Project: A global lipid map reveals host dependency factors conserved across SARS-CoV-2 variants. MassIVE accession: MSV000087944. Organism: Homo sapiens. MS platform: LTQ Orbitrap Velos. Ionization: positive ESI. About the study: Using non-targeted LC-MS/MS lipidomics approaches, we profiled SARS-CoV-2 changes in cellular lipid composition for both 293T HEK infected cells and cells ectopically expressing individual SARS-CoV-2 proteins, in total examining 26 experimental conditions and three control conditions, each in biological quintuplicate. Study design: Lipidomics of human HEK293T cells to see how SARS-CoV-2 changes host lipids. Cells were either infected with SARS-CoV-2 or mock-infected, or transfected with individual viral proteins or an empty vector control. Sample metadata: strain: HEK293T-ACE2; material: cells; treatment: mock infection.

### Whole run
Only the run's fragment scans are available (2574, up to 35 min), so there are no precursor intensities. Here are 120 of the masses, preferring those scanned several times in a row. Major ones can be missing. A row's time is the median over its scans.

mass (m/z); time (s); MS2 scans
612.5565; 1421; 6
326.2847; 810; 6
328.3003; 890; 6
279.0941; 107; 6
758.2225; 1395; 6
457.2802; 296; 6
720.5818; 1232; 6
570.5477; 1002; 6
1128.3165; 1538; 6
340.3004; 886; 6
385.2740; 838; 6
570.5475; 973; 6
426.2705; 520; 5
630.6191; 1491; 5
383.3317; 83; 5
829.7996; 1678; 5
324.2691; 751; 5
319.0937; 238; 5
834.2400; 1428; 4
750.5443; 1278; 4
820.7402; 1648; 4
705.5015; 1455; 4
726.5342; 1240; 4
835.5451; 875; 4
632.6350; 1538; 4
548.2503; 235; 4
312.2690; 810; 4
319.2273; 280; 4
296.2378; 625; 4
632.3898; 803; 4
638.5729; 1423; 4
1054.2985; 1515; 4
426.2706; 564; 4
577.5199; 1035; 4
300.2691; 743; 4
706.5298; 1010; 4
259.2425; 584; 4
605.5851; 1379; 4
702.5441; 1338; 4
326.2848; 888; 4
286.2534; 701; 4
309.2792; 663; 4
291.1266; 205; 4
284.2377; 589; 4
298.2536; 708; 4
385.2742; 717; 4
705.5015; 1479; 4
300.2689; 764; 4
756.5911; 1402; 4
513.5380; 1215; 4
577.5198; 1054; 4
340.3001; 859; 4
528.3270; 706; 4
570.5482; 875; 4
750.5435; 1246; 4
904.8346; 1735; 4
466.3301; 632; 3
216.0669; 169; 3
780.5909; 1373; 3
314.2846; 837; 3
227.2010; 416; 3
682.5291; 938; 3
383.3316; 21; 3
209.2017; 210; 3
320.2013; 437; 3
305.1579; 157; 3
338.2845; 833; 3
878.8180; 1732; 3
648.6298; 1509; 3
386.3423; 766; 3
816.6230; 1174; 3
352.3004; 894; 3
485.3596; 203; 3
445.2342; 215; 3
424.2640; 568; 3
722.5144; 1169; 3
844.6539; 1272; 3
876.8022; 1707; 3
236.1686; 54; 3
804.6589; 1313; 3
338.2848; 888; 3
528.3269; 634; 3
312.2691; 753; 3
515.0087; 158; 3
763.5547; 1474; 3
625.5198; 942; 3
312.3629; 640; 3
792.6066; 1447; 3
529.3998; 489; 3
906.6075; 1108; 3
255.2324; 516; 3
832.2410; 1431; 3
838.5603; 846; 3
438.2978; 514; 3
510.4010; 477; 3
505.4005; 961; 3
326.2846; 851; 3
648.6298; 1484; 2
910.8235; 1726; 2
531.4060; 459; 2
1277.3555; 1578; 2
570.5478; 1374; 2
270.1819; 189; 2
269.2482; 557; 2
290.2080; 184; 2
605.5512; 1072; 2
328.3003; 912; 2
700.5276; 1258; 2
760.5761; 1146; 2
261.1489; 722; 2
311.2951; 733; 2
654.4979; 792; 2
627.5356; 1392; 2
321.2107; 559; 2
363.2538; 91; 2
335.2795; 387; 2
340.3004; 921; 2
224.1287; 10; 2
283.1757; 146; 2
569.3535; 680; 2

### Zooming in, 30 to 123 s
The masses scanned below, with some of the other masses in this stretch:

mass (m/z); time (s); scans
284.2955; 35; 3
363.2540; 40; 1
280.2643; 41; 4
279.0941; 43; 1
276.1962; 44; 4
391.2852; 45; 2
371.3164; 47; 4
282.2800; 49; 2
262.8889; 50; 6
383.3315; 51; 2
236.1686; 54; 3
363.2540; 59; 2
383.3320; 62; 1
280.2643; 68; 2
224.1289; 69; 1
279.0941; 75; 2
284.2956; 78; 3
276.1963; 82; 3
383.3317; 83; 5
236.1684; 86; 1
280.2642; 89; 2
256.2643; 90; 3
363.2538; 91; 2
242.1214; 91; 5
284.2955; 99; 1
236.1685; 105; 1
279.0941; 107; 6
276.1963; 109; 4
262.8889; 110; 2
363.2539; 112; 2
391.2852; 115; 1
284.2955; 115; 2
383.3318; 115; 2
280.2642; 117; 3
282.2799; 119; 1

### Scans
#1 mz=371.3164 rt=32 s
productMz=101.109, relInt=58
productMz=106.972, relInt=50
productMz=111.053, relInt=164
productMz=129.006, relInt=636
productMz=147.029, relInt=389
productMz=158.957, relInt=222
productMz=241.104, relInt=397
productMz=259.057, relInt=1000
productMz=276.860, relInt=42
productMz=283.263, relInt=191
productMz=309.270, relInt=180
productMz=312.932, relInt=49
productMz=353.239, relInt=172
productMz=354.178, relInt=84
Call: Tentative composition C22H43O4+. A better scan would help confirm this. Some main peaks are unassigned, so the spectrum may be mixed.

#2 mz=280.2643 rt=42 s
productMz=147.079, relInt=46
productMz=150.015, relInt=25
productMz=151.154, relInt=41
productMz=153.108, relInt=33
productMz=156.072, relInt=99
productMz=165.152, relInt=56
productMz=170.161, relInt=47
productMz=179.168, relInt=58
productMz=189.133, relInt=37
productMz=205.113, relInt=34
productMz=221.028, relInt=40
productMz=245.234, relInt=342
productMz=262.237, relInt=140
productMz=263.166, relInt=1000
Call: Composition C18H34NO+; not identified further. A better scan would help confirm this. Some main peaks are unassigned, so the spectrum may be mixed.

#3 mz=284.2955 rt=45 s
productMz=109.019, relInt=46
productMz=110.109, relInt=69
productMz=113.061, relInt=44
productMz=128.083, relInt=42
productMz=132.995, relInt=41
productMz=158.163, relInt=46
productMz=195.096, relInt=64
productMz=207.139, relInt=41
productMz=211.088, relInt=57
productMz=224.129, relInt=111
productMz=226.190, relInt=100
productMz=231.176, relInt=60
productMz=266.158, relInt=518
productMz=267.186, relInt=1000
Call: Tentative composition C18H38NO+. Some main peaks are unassigned, so the spectrum may be mixed.

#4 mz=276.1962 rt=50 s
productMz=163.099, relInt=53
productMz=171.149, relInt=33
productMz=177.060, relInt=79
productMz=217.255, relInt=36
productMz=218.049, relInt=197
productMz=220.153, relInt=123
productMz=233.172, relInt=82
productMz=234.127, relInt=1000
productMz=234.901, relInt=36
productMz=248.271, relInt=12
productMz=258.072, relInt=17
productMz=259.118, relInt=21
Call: Tentative composition C17H26NO2+. Some main peaks are unassigned, so the spectrum may be mixed.

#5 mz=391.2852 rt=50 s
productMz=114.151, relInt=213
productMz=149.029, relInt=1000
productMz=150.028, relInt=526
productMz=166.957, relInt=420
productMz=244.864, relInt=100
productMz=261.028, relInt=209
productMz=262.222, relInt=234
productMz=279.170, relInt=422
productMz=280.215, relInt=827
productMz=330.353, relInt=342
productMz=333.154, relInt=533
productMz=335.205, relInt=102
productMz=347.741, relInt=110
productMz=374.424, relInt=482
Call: Tentative composition C24H39O4+. A better scan would help confirm this. Some main peaks are unassigned, so the spectrum may be mixed.

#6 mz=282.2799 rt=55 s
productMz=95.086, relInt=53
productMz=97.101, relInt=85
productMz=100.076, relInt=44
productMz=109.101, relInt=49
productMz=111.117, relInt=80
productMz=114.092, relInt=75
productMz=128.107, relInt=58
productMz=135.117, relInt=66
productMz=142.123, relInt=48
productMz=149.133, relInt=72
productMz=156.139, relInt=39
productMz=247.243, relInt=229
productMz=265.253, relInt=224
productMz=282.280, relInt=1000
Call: Tentatively the lipid FA 18:1 amide (C18H35NO, [M+H]+). (p = 0.61).
Assigned peaks:
  95.086: C7H11+ (loss of C11H25NO)
  97.101: C7H13+ (loss of C11H23NO)
  100.076: C5H10NO+ (loss of C13H26)
  109.101: C8H13+ (loss of C10H23NO)
  111.117: C8H15+ (loss of C10H21NO)
  114.092: C6H12NO+ (loss of C12H24)
  128.107: C7H14NO+ (loss of C11H22)
  135.117: C10H15+
  142.123: C8H16NO+ (loss of C10H20)
  149.133: C11H17+
  156.139: C9H18NO+ (loss of C9H18)
  247.243: C18H31+ (loss of H2O + NH3)
  265.253: C18H33O+ (loss of NH3)
  282.280: C18H36NO+ precursor

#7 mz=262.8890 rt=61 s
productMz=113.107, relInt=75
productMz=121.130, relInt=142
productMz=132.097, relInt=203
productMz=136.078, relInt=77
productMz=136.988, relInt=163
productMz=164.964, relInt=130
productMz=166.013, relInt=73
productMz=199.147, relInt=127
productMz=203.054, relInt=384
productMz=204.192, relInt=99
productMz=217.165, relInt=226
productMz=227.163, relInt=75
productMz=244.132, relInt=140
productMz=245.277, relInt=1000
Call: Likely inorganic or metal-containing ion. A better scan would help confirm this. (p = 0.78)

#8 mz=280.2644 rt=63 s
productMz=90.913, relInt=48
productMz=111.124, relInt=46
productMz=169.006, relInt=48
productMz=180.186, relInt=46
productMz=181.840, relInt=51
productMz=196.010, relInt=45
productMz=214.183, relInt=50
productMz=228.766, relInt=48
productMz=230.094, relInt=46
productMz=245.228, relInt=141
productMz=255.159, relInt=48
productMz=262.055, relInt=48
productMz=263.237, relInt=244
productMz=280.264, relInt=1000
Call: Composition C18H34NO+; not identified further.

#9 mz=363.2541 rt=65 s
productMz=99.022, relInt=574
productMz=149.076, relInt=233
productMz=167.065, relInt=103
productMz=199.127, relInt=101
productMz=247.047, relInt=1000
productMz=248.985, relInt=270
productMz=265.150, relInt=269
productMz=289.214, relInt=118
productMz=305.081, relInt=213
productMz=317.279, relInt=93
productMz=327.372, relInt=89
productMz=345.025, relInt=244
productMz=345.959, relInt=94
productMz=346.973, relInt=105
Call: Tentative composition C22H35O4+. A better scan would help confirm this. Some main peaks are unassigned, so the spectrum may be mixed.

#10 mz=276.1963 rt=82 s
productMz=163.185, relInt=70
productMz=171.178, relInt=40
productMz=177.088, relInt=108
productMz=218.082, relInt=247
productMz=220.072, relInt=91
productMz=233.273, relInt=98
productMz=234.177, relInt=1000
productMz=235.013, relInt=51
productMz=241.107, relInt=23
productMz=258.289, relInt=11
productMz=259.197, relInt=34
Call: Tentative composition C17H26NO2+. A better scan would help confirm this. Some main peaks are unassigned, so the spectrum may be mixed.

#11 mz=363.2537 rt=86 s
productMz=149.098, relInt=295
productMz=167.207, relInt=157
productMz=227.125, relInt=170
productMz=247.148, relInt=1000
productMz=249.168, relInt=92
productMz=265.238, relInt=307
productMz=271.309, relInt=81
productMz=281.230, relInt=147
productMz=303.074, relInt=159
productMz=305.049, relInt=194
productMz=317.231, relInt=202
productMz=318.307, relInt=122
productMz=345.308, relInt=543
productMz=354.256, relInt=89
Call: Tentative composition C22H35O4+. Some main peaks are unassigned, so the spectrum may be mixed.

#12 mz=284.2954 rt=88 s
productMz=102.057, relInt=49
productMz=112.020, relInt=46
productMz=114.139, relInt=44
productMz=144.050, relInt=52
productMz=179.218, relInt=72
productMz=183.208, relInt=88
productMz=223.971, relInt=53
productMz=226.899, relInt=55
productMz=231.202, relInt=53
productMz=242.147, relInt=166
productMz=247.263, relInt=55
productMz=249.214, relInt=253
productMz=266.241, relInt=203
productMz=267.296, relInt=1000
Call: Tentative composition C18H38NO+. Some main peaks are unassigned, so the spectrum may be mixed.

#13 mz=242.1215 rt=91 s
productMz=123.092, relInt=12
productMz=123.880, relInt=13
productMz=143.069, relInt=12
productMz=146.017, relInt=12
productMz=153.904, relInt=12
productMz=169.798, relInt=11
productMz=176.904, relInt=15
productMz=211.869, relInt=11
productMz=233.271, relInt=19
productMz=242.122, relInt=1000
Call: Tentative composition C12H20NO2S+. A better scan would help confirm this.

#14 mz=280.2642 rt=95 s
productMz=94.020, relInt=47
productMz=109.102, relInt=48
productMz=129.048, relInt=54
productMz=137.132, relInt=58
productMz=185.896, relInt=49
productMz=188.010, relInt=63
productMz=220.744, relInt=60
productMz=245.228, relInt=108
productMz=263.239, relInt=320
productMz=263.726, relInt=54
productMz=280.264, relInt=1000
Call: Composition C18H34NO+; not identified further.

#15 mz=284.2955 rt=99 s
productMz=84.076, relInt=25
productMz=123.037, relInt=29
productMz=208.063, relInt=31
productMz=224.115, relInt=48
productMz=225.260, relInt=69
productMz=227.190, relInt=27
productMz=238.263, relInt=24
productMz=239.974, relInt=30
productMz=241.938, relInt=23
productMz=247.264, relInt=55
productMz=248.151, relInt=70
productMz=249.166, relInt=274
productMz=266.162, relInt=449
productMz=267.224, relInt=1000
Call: Tentative composition C18H38NO+. Some main peaks are unassigned, so the spectrum may be mixed.

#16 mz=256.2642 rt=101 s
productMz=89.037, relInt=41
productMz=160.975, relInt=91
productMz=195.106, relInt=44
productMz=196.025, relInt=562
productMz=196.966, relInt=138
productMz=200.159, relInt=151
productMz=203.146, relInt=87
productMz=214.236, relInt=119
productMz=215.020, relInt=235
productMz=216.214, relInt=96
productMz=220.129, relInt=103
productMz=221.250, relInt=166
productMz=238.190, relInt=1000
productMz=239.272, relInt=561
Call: Tentative composition C16H34NO+. A better scan would help confirm this. Some main peaks are unassigned, so the spectrum may be mixed.

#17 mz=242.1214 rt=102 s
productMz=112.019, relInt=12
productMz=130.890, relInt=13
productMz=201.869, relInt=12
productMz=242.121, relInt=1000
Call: Tentative composition C12H20NO2S+. A better scan would help confirm this.

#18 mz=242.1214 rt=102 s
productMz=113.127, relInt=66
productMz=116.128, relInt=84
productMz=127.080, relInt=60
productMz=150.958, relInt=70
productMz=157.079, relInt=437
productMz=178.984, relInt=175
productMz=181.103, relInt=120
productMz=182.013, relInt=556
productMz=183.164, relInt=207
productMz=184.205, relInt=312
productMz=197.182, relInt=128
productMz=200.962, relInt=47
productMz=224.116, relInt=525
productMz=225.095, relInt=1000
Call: Tentative composition C12H20NO2S+. Some main peaks are unassigned, so the spectrum may be mixed.

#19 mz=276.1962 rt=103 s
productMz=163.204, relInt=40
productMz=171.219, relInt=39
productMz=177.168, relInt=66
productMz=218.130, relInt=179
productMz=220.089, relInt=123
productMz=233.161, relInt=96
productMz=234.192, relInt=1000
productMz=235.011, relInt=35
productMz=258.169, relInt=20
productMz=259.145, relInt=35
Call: Tentative composition C17H26NO2+. A better scan would help confirm this. Some main peaks are unassigned, so the spectrum may be mixed.

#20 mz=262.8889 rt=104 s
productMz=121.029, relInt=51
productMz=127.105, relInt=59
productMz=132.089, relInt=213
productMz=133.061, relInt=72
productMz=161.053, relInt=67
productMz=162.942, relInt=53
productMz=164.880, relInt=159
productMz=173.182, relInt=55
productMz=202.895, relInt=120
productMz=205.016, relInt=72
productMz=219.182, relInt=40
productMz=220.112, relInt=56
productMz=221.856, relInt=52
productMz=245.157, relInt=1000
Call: Likely inorganic or metal-containing ion. A better scan would help confirm this. (p = 0.78)

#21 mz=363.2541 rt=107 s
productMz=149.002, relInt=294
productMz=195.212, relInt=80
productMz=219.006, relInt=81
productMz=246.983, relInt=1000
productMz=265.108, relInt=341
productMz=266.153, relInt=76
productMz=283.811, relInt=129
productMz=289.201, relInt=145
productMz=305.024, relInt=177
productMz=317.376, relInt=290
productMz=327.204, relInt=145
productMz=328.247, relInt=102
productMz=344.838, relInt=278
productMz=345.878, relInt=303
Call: Composition C22H35O4+; not identified further. A better scan would help confirm this. Some main peaks are unassigned, so the spectrum may be mixed.

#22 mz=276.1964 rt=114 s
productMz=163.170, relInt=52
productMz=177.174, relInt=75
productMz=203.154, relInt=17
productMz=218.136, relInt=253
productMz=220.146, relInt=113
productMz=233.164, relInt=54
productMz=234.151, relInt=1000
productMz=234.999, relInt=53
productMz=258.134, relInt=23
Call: Tentative composition C17H26NO2+. Some main peaks are unassigned, so the spectrum may be mixed.

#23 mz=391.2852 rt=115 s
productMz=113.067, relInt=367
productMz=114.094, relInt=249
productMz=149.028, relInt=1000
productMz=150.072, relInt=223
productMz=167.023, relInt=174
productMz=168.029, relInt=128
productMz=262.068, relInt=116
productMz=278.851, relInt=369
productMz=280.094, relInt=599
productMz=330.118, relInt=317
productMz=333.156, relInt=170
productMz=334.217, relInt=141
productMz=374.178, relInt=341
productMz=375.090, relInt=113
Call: Tentative composition C24H39O4+. A better scan would help confirm this. Some main peaks are unassigned, so the spectrum may be mixed.

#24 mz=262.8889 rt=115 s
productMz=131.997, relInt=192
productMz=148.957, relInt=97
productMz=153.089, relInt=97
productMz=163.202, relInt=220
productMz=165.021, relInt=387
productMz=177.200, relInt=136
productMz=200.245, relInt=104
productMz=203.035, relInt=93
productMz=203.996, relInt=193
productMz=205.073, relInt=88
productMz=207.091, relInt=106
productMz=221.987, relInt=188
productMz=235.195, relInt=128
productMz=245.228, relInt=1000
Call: Likely inorganic or metal-containing ion. A better scan would help confirm this. (p = 0.78)

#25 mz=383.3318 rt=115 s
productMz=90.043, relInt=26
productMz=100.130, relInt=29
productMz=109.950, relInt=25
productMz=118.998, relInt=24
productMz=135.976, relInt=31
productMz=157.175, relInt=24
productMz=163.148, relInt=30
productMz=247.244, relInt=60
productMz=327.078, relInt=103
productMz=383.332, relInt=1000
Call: Tentative composition C27H43O+. A better scan would help confirm this.

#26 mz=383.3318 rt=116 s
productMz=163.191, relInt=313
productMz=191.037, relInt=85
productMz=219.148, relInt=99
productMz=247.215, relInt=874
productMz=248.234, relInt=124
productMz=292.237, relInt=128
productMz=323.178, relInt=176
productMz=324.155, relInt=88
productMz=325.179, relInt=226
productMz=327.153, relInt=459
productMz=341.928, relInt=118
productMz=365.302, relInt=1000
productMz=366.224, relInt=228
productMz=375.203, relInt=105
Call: Tentative composition C27H43O+. A better scan would help confirm this. Some main peaks are unassigned, so the spectrum may be mixed.

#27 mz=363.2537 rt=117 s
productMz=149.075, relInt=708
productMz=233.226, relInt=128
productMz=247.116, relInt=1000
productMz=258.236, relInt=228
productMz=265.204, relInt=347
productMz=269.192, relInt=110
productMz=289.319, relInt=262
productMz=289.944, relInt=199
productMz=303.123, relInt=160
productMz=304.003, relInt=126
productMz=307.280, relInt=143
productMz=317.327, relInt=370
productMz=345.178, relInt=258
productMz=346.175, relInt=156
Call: Tentative composition C22H35O4+. Some main peaks are unassigned, so the spectrum may be mixed.

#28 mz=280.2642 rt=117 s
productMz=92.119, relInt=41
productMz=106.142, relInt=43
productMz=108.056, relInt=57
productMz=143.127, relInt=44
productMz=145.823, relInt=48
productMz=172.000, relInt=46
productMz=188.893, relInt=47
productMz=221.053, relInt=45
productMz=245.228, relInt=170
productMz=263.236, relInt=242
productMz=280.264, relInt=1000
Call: Composition C18H34NO+; not identified further.

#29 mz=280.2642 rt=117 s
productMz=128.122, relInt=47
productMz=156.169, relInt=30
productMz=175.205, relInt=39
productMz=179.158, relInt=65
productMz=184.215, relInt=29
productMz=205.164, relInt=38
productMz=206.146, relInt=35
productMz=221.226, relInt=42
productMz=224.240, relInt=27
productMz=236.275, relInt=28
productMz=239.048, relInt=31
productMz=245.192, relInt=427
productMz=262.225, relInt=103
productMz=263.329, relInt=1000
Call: Composition C18H34NO+; not identified further. A better scan would help confirm this. Some main peaks are unassigned, so the spectrum may be mixed.

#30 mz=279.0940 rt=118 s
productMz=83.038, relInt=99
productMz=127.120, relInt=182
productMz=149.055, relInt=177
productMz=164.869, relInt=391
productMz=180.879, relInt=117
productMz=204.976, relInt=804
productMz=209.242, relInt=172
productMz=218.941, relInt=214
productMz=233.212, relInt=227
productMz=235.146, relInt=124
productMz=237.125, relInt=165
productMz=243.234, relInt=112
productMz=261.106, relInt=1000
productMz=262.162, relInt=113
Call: Formula: undetermined. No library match.

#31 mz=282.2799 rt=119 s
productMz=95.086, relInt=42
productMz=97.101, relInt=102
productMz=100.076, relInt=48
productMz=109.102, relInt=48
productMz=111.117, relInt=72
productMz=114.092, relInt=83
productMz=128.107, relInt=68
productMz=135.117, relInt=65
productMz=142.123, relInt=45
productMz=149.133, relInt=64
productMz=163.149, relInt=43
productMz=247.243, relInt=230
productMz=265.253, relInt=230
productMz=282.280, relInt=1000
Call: Tentatively the lipid FA 18:1 amide (C18H35NO, [M+H]+). (p = 0.61).
Assigned peaks:
  95.086: C7H11+ (loss of C11H25NO)
  97.101: C7H13+ (loss of C11H23NO)
  100.076: C5H10NO+ (loss of C13H26)
  109.102: C8H13+ (loss of C10H23NO)
  111.117: C8H15+ (loss of C10H21NO)
  114.092: C6H12NO+ (loss of C12H24)
  128.107: C7H14NO+ (loss of C11H22)
  135.117: C10H15+
  142.123: C8H16NO+ (loss of C10H20)
  149.133: C11H17+
  247.243: C18H31+ (loss of H2O + NH3)
  265.253: C18H33O+ (loss of NH3)
  282.280: C18H36NO+ precursor

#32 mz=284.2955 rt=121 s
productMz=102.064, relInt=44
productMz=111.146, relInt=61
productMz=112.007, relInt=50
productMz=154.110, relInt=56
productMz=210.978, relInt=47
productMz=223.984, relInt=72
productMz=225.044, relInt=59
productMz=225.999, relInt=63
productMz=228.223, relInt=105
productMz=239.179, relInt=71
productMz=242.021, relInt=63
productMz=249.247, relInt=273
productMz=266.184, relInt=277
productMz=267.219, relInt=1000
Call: Tentative composition C18H38NO+. Some main peaks are unassigned, so the spectrum may be mixed.

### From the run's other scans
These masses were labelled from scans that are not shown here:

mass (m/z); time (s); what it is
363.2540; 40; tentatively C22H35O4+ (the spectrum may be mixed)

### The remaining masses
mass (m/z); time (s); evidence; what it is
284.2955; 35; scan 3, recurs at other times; tentatively C18H38NO+ (the spectrum may be mixed) (perhaps background, or a peak's tail)
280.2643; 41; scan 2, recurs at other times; probably C18H34NO+ (the spectrum may be mixed) (perhaps background, or a peak's tail)
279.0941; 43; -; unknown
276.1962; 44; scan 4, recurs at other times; tentatively C17H26NO2+ (the spectrum may be mixed) (perhaps background, or a peak's tail)
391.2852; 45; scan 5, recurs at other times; tentatively C24H39O4+ (the spectrum may be mixed) (perhaps background, or a peak's tail)
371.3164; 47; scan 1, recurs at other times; tentatively C22H43O4+ (the spectrum may be mixed) (perhaps background, or a peak's tail)
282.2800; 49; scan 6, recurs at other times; tentatively FA 18:1 amide, C18H35NO [M+H]+, usually a lab contaminant (perhaps background, or a peak's tail)
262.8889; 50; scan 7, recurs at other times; probably an inorganic or metal-containing ion (perhaps background, or a peak's tail)
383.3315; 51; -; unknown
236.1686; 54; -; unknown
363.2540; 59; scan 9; tentatively C22H35O4+ (the spectrum may be mixed)
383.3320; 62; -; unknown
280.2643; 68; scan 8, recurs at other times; probably C18H34NO+ (perhaps background, or a peak's tail)
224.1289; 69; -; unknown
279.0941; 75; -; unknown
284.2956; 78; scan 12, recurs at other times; tentatively C18H38NO+ (the spectrum may be mixed) (perhaps background, or a peak's tail)
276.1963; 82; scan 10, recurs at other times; tentatively C17H26NO2+ (the spectrum may be mixed) (perhaps background, or a peak's tail)
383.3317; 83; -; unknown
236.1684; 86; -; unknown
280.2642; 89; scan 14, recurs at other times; probably C18H34NO+ (perhaps background, or a peak's tail)
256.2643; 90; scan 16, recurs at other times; tentatively C16H34NO+ (the spectrum may be mixed) (perhaps background, or a peak's tail)
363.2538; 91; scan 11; tentatively C22H35O4+ (the spectrum may be mixed)
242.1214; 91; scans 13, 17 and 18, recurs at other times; tentatively C12H20NO2S+ (perhaps background, or a peak's tail)
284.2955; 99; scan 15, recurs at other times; tentatively C18H38NO+ (the spectrum may be mixed) (perhaps background, or a peak's tail)
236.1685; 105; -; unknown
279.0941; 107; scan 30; unknown
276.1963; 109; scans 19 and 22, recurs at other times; tentatively C17H26NO2+ (the spectrum may be mixed) (perhaps background, or a peak's tail)
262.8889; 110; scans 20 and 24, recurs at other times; probably an inorganic or metal-containing ion (perhaps background, or a peak's tail)
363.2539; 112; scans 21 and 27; probably C22H35O4+ (the spectrum may be mixed)
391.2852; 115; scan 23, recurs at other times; tentatively C24H39O4+ (the spectrum may be mixed) (perhaps background, or a peak's tail)
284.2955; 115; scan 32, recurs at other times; tentatively C18H38NO+ (the spectrum may be mixed) (perhaps background, or a peak's tail)
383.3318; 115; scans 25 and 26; tentatively C27H43O+
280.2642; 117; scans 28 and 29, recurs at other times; probably C18H34NO+ (perhaps background, or a peak's tail)
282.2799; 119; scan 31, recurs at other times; tentatively FA 18:1 amide, C18H35NO [M+H]+, usually a lab contaminant (perhaps background, or a peak's tail)